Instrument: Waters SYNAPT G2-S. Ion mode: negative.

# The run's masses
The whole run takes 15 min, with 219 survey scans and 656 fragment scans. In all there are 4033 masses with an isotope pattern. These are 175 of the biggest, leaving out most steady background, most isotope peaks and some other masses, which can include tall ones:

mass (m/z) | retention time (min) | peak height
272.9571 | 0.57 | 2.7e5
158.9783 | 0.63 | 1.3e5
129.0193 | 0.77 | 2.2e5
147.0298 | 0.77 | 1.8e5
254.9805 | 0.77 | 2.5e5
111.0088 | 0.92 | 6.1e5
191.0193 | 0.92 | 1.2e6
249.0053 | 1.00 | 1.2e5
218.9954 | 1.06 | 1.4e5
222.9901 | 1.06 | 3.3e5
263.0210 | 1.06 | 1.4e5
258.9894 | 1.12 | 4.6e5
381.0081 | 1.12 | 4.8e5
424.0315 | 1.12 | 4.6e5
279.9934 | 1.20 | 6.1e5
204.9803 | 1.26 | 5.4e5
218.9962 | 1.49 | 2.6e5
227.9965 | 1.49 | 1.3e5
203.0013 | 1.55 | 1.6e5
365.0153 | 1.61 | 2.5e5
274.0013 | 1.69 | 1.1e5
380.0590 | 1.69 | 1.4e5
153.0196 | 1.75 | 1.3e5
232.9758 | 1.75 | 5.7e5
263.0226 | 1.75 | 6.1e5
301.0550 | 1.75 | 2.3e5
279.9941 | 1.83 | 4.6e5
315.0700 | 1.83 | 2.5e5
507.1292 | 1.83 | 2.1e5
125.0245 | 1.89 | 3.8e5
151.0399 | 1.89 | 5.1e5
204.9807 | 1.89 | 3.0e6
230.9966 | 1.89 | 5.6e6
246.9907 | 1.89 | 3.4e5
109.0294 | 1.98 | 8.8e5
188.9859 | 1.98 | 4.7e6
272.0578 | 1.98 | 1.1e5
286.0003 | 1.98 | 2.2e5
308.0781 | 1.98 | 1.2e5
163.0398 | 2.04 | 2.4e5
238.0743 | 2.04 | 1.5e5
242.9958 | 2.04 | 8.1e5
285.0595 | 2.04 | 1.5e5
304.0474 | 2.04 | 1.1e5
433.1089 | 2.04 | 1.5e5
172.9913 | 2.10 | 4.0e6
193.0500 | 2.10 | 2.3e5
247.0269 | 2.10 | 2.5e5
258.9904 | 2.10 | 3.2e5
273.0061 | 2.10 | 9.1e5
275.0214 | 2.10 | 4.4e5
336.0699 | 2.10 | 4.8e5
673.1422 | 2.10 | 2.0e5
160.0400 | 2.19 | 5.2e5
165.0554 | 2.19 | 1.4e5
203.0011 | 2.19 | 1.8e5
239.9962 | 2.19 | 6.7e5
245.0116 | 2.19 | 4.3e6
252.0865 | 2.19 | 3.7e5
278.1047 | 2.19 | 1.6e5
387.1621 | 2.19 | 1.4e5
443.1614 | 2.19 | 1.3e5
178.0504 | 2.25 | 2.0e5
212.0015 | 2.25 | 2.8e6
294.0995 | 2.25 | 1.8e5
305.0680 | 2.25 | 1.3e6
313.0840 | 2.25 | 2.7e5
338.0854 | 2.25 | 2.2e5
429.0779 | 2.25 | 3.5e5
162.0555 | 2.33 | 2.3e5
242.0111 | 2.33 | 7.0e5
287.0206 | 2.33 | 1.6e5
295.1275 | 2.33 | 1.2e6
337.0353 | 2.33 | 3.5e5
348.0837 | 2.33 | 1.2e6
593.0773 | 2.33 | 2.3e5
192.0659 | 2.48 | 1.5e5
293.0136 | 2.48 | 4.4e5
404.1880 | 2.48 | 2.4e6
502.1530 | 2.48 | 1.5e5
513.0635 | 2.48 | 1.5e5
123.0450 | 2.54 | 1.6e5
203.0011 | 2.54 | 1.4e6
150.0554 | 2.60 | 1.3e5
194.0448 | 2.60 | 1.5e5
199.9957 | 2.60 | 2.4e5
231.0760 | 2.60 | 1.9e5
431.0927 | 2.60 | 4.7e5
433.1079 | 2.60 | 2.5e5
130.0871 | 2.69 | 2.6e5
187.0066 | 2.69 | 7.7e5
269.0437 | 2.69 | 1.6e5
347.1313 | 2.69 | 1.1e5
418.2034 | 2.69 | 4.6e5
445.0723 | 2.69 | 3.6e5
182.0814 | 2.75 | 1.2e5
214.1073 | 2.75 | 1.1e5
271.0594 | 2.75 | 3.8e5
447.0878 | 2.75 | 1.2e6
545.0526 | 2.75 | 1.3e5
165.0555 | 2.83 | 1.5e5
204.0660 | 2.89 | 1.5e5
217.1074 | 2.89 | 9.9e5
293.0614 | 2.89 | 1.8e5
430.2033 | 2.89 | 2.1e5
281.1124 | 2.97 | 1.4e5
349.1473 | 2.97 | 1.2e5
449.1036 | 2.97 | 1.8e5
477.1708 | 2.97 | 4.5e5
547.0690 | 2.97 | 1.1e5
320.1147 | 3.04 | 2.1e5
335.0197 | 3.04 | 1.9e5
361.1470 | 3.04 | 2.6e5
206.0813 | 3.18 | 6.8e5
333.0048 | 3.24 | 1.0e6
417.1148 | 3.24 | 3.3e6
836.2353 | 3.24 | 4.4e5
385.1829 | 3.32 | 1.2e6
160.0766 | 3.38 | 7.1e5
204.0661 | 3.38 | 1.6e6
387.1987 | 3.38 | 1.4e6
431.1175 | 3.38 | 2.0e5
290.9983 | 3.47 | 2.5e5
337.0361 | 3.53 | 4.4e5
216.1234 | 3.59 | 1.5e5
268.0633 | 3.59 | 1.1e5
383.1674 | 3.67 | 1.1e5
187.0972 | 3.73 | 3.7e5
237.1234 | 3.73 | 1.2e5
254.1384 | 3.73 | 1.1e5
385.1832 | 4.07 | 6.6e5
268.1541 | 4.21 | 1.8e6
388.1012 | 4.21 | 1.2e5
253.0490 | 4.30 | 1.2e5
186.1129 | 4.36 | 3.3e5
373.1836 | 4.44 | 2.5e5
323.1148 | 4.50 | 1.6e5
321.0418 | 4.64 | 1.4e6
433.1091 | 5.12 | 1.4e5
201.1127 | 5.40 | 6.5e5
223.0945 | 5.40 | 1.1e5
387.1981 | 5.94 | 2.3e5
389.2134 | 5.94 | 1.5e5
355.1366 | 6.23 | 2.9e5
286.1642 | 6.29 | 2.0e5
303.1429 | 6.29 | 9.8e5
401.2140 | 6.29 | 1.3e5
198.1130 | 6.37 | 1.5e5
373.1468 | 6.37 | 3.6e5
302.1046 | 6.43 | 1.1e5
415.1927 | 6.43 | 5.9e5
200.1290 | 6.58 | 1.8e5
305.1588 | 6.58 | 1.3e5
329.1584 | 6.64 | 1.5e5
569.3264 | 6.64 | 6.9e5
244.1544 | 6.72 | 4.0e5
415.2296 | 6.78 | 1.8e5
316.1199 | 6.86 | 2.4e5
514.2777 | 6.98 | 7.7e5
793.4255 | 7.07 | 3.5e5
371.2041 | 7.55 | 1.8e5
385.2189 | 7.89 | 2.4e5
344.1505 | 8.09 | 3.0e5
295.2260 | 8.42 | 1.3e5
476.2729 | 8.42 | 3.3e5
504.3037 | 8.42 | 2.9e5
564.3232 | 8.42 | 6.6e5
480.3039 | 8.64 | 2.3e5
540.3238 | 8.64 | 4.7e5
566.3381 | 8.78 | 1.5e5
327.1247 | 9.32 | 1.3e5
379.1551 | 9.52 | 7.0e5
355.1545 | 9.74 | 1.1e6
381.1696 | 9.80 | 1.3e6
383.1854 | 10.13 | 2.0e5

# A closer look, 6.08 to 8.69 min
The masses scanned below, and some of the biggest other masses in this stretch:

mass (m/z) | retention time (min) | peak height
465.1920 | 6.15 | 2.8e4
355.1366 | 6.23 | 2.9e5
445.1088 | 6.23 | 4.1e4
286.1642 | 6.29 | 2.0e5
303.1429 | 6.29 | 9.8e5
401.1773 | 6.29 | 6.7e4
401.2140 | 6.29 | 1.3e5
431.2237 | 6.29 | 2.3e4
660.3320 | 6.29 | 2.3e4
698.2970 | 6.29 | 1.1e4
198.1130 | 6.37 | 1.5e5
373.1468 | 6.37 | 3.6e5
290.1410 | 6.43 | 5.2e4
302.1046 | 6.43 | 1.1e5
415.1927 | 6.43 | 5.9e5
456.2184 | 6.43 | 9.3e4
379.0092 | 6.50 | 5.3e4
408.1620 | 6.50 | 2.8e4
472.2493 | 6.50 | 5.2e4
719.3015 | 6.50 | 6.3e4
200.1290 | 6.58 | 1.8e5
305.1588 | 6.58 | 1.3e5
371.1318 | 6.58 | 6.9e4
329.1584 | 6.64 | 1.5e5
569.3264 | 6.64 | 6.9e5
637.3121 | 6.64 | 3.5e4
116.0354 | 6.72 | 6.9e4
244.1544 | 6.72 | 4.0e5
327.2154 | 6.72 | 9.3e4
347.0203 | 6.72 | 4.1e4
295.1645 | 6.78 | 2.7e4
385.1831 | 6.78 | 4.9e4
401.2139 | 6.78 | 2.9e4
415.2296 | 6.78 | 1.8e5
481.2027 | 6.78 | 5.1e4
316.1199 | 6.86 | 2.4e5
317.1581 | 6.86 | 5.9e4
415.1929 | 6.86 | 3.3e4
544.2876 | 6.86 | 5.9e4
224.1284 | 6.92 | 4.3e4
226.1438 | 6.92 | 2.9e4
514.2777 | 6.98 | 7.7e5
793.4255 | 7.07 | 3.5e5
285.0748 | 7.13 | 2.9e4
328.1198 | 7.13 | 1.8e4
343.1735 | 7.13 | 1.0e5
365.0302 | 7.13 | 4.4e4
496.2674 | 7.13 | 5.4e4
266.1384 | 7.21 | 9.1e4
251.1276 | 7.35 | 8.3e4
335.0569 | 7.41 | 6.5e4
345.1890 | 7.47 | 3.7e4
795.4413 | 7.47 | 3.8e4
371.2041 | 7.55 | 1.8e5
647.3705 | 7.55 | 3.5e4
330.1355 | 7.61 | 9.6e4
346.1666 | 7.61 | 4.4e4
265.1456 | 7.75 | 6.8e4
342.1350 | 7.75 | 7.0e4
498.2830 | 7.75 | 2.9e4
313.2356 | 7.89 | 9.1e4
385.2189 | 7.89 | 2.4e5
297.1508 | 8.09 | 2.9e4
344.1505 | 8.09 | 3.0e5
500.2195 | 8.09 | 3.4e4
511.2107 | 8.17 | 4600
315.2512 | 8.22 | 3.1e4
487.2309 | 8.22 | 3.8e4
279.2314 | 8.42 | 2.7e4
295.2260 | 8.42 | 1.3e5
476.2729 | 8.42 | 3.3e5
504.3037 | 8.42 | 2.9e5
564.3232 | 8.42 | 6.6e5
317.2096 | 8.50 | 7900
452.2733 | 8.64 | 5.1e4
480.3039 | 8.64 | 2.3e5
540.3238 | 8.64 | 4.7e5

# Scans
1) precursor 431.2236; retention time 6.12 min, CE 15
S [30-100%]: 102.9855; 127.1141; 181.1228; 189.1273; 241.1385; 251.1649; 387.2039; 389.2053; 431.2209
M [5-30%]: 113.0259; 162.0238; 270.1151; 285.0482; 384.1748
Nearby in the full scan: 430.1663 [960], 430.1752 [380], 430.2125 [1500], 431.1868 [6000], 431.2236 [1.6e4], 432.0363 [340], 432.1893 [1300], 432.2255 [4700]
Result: No confident formula. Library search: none.

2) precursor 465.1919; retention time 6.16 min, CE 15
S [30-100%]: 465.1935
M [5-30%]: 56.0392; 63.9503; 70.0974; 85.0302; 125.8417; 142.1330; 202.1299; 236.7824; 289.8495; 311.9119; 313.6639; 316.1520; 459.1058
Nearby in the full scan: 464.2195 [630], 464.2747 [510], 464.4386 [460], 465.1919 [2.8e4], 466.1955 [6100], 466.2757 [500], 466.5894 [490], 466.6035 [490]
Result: No confident formula. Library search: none.

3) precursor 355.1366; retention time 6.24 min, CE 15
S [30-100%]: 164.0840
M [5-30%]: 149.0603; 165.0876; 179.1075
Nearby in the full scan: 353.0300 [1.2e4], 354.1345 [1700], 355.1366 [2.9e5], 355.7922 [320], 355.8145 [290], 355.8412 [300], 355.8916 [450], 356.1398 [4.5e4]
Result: Ion C17H23O8-, likely [M-H]- of C17H24O8; structure open. Likely class: Organooxygen compounds.
Candidates for C17H24O8 [M-H]-, with the chance of each:
  24% COc1ccc(OC2OC(C(=O)O)C(O)C(O)C2O)c(C(C)(C)C)c1
  4% COc1ccc(OC2OC(C(=O)O)C(O)C(O)C2O)cc1C(C)(C)C
  72% not listed
Peak formulas, by exact mass:
  179.1075 C11H15O2-
  149.0603 C9H9O2-

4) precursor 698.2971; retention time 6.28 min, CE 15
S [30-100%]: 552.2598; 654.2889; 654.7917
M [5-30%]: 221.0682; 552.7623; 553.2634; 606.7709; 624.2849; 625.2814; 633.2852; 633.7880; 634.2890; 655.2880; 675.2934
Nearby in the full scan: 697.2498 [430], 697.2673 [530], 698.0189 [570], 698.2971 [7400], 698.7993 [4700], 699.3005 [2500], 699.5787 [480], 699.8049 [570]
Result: No confident formula. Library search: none. The spectrum may be mixed.

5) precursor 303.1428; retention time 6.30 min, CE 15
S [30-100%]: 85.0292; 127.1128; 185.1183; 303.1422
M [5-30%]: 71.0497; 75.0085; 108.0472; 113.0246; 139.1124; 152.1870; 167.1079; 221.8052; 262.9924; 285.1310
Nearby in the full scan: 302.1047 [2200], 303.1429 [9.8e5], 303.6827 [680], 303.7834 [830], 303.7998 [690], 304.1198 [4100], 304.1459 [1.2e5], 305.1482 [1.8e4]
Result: Ion C14H23O7-, likely [M-H]- of C14H24O7; structure open.
Peak formulas, by exact mass:
  303.1422 precursor
  185.1183 C10H17O3-
  167.1079 C10H15O2-
  139.1124 C9H15O-
  127.1128 C8H15O-
  113.0246 C5H5O3-
  85.0292 C4H5O2-
  75.0085 C2H3O3-
  71.0497 C4H7O-

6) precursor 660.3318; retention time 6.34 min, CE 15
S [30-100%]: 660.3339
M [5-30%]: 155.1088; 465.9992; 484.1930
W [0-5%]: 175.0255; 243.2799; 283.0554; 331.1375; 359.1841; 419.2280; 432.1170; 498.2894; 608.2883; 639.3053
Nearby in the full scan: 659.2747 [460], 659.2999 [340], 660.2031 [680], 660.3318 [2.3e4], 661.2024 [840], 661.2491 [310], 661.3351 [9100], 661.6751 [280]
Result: No confident formula. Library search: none.

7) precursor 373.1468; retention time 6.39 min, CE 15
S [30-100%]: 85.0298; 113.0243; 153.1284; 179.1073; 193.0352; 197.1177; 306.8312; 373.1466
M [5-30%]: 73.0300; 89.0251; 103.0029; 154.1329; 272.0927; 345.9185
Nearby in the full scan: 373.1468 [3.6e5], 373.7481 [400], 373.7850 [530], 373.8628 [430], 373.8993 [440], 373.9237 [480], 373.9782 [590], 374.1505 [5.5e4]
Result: No confident formula. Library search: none.

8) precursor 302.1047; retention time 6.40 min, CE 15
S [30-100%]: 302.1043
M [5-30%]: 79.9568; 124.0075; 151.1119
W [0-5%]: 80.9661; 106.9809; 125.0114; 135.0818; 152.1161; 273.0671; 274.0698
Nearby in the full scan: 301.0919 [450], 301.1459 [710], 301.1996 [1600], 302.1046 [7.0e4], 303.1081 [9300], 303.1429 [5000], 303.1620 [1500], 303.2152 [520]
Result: Ion C13H20NO5S-, likely [M-H]- of C13H21NO5S; structure open.
Peak formulas, by exact mass:
  302.1043 precursor
  151.1119 C10H15O-
  135.0818 C9H11O-
  124.0075 C2H6NO3S-
  106.9809 C2H3O3S-
  80.9661 HO3S-

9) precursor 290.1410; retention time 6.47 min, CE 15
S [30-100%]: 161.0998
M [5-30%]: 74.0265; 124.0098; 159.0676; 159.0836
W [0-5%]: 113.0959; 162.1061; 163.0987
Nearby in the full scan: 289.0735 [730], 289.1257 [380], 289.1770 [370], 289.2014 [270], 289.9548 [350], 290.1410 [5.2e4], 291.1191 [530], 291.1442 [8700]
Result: Mass differences fit C5H7NO3 to 161.0998. Formula candidates: C13H24NO4S-, score 0.12. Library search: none.

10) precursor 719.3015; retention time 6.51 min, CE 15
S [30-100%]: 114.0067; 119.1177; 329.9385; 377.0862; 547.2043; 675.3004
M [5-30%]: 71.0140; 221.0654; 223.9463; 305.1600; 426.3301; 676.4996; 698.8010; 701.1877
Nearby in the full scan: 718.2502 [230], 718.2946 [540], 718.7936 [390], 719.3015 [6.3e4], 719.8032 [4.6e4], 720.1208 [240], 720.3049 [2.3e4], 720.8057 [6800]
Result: Reads as multiply charged ion. This ion alone may not settle the call.

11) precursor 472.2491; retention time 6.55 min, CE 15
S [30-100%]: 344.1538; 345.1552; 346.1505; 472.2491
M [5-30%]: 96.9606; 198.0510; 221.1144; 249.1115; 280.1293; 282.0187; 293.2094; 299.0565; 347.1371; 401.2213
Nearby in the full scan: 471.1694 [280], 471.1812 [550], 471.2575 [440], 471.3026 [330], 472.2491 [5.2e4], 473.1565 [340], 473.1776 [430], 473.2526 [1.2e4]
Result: No confident formula. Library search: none.

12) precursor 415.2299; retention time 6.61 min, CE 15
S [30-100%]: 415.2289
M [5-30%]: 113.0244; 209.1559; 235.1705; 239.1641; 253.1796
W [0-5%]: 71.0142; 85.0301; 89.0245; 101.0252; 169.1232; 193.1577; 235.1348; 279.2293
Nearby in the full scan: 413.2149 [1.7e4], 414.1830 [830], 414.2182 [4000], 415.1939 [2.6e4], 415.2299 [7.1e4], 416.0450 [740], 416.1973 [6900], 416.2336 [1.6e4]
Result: Mass differences fit C6H10O5 to 253.1796. No confident formula. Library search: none.

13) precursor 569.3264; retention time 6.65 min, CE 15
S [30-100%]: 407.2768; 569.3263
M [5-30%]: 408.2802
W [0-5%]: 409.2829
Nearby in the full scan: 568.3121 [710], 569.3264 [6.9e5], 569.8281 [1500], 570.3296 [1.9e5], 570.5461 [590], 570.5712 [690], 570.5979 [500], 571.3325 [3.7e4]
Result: Mass differences fit C6H10O5 to 407.2768. Formula candidates: C30H50O8P-, score 0.50. If right, neutral C30H51O8P, [M-H]-. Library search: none.

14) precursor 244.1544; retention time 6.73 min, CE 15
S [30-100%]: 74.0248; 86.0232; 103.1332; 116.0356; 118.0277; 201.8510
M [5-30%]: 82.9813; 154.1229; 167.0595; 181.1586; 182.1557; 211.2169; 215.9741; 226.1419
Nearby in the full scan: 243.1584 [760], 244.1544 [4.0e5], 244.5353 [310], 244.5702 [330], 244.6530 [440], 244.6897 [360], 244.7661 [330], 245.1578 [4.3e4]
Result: No confident formula. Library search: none.

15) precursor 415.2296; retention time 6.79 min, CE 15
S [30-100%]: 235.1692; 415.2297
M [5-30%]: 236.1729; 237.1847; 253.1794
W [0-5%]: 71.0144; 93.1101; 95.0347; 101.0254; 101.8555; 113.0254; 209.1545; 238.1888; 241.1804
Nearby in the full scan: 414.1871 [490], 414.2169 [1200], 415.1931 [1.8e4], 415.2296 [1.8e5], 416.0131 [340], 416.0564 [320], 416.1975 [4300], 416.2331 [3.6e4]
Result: Mass differences fit C6H10O5 to 253.1794. Formula candidates: C16H35N2O10-, score 0.14. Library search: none.

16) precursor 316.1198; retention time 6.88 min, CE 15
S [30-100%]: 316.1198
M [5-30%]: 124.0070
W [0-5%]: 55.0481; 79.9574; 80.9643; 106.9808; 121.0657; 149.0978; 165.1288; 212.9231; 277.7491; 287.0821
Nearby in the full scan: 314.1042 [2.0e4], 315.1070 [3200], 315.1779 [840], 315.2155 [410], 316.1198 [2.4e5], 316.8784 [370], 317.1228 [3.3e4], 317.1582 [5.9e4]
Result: Ion C14H22NO5S-, likely [M-H]- of C14H23NO5S; structure open. A better scan would help confirm this.
Peak formulas, by exact mass:
  316.1198 precursor
  165.1288 C11H17O-
  149.0978 C10H13O-
  124.0070 C2H6NO3S-
  121.0657 C8H9O-
  106.9808 C2H3O3S-
  80.9643 HO3S-

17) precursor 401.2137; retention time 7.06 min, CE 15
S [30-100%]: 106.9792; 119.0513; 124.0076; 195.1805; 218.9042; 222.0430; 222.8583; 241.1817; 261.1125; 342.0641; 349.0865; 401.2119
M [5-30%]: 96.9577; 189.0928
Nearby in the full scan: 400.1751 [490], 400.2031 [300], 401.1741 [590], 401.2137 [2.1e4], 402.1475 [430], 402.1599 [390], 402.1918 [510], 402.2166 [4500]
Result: No confident formula. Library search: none.

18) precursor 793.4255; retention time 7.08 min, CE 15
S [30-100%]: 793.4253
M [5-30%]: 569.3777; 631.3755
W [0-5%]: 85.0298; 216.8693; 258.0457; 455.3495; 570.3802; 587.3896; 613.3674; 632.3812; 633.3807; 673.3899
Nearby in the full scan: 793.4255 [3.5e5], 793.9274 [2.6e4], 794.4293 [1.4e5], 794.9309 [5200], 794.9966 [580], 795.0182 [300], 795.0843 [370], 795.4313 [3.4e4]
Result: Mass differences fit C6H10O5 to 631.3755, C6H12O6 to 613.3674. No confident formula. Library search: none.

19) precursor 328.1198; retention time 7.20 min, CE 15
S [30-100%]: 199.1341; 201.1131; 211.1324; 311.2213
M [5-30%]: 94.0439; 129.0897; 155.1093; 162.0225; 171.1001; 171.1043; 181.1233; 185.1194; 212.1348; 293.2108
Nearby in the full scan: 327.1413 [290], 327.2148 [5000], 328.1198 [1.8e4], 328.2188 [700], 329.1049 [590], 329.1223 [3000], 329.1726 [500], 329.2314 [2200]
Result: No confident formula. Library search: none.

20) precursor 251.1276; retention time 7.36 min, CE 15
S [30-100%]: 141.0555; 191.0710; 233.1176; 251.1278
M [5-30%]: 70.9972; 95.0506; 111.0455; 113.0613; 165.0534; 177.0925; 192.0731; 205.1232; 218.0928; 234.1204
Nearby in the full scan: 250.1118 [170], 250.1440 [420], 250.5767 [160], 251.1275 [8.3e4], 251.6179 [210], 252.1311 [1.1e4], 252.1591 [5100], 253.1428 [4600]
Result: The ion is C14H19O4-.
Peak formulas, by exact mass:
  251.1278 precursor
  233.1176 C14H17O3-
  205.1232 C13H17O2-
  191.0710 C11H11O3-
  177.0925 C11H13O2-
  141.0555 C7H9O3-
  113.0613 C6H9O2-
  111.0455 C6H7O2-
  95.0506 C6H7O-

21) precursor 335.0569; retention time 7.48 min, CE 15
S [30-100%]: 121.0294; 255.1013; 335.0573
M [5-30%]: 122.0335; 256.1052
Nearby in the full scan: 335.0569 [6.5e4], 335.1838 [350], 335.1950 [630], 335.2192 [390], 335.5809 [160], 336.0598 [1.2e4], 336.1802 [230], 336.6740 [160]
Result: Ion C16H15O6S-, likely [M-H]- of C16H16O6S; structure open.
Candidates for C16H16O6S [M-H]-, with the chance of each:
  8% COc1ccc(C2COc3cc(OS(=O)(=O)O)ccc3C2)cc1 (in silico)
  6% COc1ccc(C2CCc3ccc(OS(=O)(=O)O)cc3O2)cc1 (in silico)
  86% not listed
Peak formulas, by exact mass:
  335.0573 precursor
  255.1013 C16H15O3-
  121.0294 C7H5O2-

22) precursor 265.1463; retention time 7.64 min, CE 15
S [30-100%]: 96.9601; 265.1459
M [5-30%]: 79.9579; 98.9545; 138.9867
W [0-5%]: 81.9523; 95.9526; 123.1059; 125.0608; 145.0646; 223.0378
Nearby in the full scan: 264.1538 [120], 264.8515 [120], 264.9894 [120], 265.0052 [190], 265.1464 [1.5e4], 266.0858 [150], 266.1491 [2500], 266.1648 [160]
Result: Best ion formula, uncertain: C15H21O4-. A better scan would help confirm this.

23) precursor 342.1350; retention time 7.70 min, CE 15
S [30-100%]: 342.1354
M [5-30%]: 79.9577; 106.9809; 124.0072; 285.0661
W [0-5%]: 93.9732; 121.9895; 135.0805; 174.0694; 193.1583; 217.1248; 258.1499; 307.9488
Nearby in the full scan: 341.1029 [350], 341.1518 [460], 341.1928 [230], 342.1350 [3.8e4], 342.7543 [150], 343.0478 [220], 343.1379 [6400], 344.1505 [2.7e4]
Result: Formula candidates: C16H24NO5S-, score 0.09. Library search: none.

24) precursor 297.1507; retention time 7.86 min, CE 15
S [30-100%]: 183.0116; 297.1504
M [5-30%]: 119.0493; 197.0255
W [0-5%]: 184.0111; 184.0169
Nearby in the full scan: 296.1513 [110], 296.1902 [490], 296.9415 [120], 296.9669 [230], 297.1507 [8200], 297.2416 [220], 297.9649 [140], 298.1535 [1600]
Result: Ion C16H25O3S-, likely [M-H]- of C16H26O3S; structure open. A better scan would help confirm this.
Candidates for C16H26O3S [M-H]-, with the chance of each:
  12% 4-decan-5-ylbenzenesulfonic acid, CCCCCC(CCCC)c1ccc(S(=O)(=O)O)cc1
  4% 4-decan-3-ylbenzenesulfonic acid, CCCCCCCC(CC)c1ccc(S(=O)(=O)O)cc1
  3% C10-LAS, CCCCCCC(CCC)c1ccc(S(=O)(=O)O)cc1
  81% not listed
Peak formulas, by exact mass:
  297.1504 precursor
  183.0116 C8H7O3S-
  119.0493 C8H7O-

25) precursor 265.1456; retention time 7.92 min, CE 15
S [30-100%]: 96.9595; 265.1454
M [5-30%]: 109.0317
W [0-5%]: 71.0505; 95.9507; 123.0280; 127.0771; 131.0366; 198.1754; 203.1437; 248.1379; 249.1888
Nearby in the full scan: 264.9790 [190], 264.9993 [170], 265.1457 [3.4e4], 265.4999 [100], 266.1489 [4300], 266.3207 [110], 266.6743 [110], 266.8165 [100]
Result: Ion C12H25O4S-, likely [M-H]- of C12H26O4S; structure open. A better scan would help confirm this.
Candidates for C12H26O4S [M-H]-, with the chance of each:
  21% Dodecyl sulfate, CCCCCCCCCCCCOS(=O)(=O)O
  5% 10-methylundecyl hydrogen sulfate, CC(C)CCCCCCCCCOS(=O)(=O)O
  5% dodecan-5-yl hydrogen sulfate, CCCCCCCC(CCCC)OS(=O)(=O)O
  5% 2-butyloctyl hydrogen sulfate, CCCCCCC(CCCC)COS(=O)(=O)O
  4% 7-methylundecyl hydrogen sulfate, CCCCC(C)CCCCCCOS(=O)(=O)O
  60% not listed
Peak formulas, by exact mass:
  265.1454 precursor
  127.0771 C7H11O2-
  123.0280 C7H7S-
  109.0317 C3H9O2S-
  96.9595 HO4S-
  71.0505 C4H7O-

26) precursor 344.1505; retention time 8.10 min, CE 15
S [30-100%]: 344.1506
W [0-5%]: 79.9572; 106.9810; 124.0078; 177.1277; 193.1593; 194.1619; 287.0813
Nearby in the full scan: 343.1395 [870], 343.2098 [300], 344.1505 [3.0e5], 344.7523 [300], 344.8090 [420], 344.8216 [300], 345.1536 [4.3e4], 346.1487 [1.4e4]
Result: Ion C16H26NO5S-, likely [M-H]- of C16H27NO5S; structure open.
Peak formulas, by exact mass:
  344.1506 precursor
  193.1593 C13H21O-
  177.1277 C12H17O-
  124.0078 C2H6NO3S-
  106.9810 C2H3O3S-

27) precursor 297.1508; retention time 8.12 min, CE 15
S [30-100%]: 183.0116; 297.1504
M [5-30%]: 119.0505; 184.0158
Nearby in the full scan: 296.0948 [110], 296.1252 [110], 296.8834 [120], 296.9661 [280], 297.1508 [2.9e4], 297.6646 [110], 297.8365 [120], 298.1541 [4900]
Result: Ion C16H25O3S-, likely [M-H]- of C16H26O3S; structure open. Likely class: Benzene and substituted derivatives.
Candidates for C16H26O3S [M-H]-, with the chance of each:
  19% 4-decan-3-ylbenzenesulfonic acid, CCCCCCCC(CC)c1ccc(S(=O)(=O)O)cc1
  7% 4-decan-2-ylbenzenesulfonic acid, CCCCCCCCC(C)c1ccc(S(=O)(=O)O)cc1
  5% 4-decylbenzenesulfonic acid, CCCCCCCCCCc1ccc(S(=O)(=O)O)cc1
  4% 4-decan-5-ylbenzenesulfonic acid, CCCCCC(CCCC)c1ccc(S(=O)(=O)O)cc1
  4% C10-LAS, CCCCCCC(CCC)c1ccc(S(=O)(=O)O)cc1
  61% not listed
Peak formulas, by exact mass:
  297.1504 precursor
  183.0116 C8H7O3S-
  119.0505 C8H7O-

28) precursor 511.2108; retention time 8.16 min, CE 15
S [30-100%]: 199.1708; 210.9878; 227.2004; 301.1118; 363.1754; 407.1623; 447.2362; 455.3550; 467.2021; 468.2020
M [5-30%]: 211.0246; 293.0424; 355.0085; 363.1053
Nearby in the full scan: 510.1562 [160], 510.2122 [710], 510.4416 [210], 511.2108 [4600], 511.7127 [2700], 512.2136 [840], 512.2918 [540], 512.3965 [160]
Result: Mass differences fit HNCO to 468.2020. No confident formula. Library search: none.

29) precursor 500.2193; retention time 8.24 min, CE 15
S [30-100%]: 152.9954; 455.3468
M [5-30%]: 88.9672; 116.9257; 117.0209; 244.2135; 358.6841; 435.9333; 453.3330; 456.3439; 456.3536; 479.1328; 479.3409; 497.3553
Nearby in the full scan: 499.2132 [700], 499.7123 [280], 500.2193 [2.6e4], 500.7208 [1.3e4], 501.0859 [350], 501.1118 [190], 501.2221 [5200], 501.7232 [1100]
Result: Reads as multiply charged ion. This ion alone may not settle the call.

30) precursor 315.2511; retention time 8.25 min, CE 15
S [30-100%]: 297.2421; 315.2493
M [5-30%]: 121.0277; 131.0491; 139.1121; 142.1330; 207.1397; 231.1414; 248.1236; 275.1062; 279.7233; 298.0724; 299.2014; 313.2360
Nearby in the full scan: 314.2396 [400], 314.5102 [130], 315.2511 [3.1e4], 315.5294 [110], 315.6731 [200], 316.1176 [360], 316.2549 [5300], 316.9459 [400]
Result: Mass differences fit H2O to 297.2421. No confident formula. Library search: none.

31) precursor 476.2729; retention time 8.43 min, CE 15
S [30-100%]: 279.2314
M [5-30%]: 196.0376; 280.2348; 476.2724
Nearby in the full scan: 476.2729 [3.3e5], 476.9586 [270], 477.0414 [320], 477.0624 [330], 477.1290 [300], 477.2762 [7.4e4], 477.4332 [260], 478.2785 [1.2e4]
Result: Ion C23H43NO7P-, likely [M-H]- of C23H44NO7P; structure open.
Peak formulas, by exact mass:
  279.2314 C18H31O2-
  196.0376 C5H11NO5P-

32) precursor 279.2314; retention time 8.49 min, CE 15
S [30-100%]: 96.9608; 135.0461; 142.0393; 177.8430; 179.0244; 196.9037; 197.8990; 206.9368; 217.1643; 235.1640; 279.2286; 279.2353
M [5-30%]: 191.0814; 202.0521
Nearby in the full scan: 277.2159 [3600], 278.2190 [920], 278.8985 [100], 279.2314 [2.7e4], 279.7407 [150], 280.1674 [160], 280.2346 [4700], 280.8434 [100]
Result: Elutes with scan 31, which has this ion among its fragments, so it may be a piece formed before the scan. Going by this scan only: Best ion formula, uncertain: C18H31O2-. Possibly formed in the source. Much of the strong signal is not assigned to this ion.

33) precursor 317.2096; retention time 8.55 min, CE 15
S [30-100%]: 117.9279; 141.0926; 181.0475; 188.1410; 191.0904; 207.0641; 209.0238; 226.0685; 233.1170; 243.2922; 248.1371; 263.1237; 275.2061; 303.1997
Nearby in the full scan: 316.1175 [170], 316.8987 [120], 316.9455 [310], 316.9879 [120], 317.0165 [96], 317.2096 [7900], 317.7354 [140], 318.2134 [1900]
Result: Best ion formula, uncertain: C18H30NaO3-. This ion alone may not settle the call. Much of the strong signal is not assigned to this ion.

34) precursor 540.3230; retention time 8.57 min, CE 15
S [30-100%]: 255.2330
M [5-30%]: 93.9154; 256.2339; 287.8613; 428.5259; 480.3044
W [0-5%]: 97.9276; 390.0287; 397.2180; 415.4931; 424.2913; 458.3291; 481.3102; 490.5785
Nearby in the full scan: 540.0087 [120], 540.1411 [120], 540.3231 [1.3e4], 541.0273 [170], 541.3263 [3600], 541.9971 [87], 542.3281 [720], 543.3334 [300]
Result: Mass differences fit C2H4O2 to 480.3044. Formula candidates: C34H42N3O3-, score 0.19. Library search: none.

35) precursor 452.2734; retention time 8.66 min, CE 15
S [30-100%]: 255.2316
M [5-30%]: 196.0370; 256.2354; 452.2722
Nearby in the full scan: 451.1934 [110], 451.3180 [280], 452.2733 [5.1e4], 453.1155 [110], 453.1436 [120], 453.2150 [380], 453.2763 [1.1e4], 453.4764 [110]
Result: Likely the lipid LPE 16:0 (C21H44NO7P, [M-H]-).
Peak formulas, by exact mass:
  255.2316 C16H31O2-
  196.0370 C5H11NO5P-

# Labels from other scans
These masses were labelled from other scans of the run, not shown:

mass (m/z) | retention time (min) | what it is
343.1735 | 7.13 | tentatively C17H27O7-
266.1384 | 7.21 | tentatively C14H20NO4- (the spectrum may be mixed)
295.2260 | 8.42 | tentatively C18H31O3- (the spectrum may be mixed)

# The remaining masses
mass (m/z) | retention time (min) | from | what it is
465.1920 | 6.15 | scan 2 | no label
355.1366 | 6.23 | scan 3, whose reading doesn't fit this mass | no label
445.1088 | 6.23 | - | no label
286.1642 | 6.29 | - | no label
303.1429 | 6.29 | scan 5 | probably C14H24O7 [M-H]-
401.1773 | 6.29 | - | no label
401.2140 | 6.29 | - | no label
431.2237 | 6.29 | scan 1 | no label
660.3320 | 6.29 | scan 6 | no label
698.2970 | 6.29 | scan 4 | no label
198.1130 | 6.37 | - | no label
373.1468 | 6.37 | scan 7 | no label
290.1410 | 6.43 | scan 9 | no label
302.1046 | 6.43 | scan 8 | probably C13H21NO5S [M-H]-
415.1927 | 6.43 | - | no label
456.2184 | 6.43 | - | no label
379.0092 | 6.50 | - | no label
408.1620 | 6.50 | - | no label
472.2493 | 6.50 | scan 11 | no label
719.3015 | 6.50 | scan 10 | probably a multiply charged ion
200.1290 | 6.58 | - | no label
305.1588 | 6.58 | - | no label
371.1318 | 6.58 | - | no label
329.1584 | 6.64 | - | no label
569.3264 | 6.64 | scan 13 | no label
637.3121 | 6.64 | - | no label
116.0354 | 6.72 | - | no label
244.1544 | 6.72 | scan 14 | no label
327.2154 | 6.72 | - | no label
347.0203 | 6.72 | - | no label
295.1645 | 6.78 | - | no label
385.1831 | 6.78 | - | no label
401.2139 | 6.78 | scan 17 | no label
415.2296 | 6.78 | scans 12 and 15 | no label
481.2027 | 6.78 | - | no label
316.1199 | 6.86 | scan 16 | probably C14H23NO5S [M-H]-
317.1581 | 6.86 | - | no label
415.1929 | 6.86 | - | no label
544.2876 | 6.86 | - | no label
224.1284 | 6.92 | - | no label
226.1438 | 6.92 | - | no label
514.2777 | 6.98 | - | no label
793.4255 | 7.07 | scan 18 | no label
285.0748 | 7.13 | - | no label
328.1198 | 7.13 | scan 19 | no label
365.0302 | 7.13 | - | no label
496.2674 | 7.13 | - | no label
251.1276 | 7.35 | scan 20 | C14H19O4-
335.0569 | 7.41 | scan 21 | probably C16H16O6S [M-H]-
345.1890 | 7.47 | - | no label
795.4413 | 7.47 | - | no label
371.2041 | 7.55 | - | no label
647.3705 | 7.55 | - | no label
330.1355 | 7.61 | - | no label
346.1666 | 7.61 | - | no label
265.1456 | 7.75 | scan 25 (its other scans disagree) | probably C12H26O4S [M-H]-
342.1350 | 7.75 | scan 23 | no label
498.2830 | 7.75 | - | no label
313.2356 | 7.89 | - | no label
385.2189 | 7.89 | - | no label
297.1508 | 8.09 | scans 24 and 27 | probably C16H26O3S [M-H]-
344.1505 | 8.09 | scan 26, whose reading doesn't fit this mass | no label
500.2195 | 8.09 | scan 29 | probably a multiply charged ion
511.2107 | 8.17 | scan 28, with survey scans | probably an isotope peak of 509.2119
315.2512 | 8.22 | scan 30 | no label
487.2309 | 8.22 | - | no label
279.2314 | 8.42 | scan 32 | tentatively C18H31O2- (the spectrum may be mixed)
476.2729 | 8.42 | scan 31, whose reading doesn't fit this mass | no label
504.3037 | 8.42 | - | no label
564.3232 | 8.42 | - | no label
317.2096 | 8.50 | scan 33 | tentatively C18H30NaO3- (the spectrum may be mixed)
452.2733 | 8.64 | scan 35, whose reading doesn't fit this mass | no label
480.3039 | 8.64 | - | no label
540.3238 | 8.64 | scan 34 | no label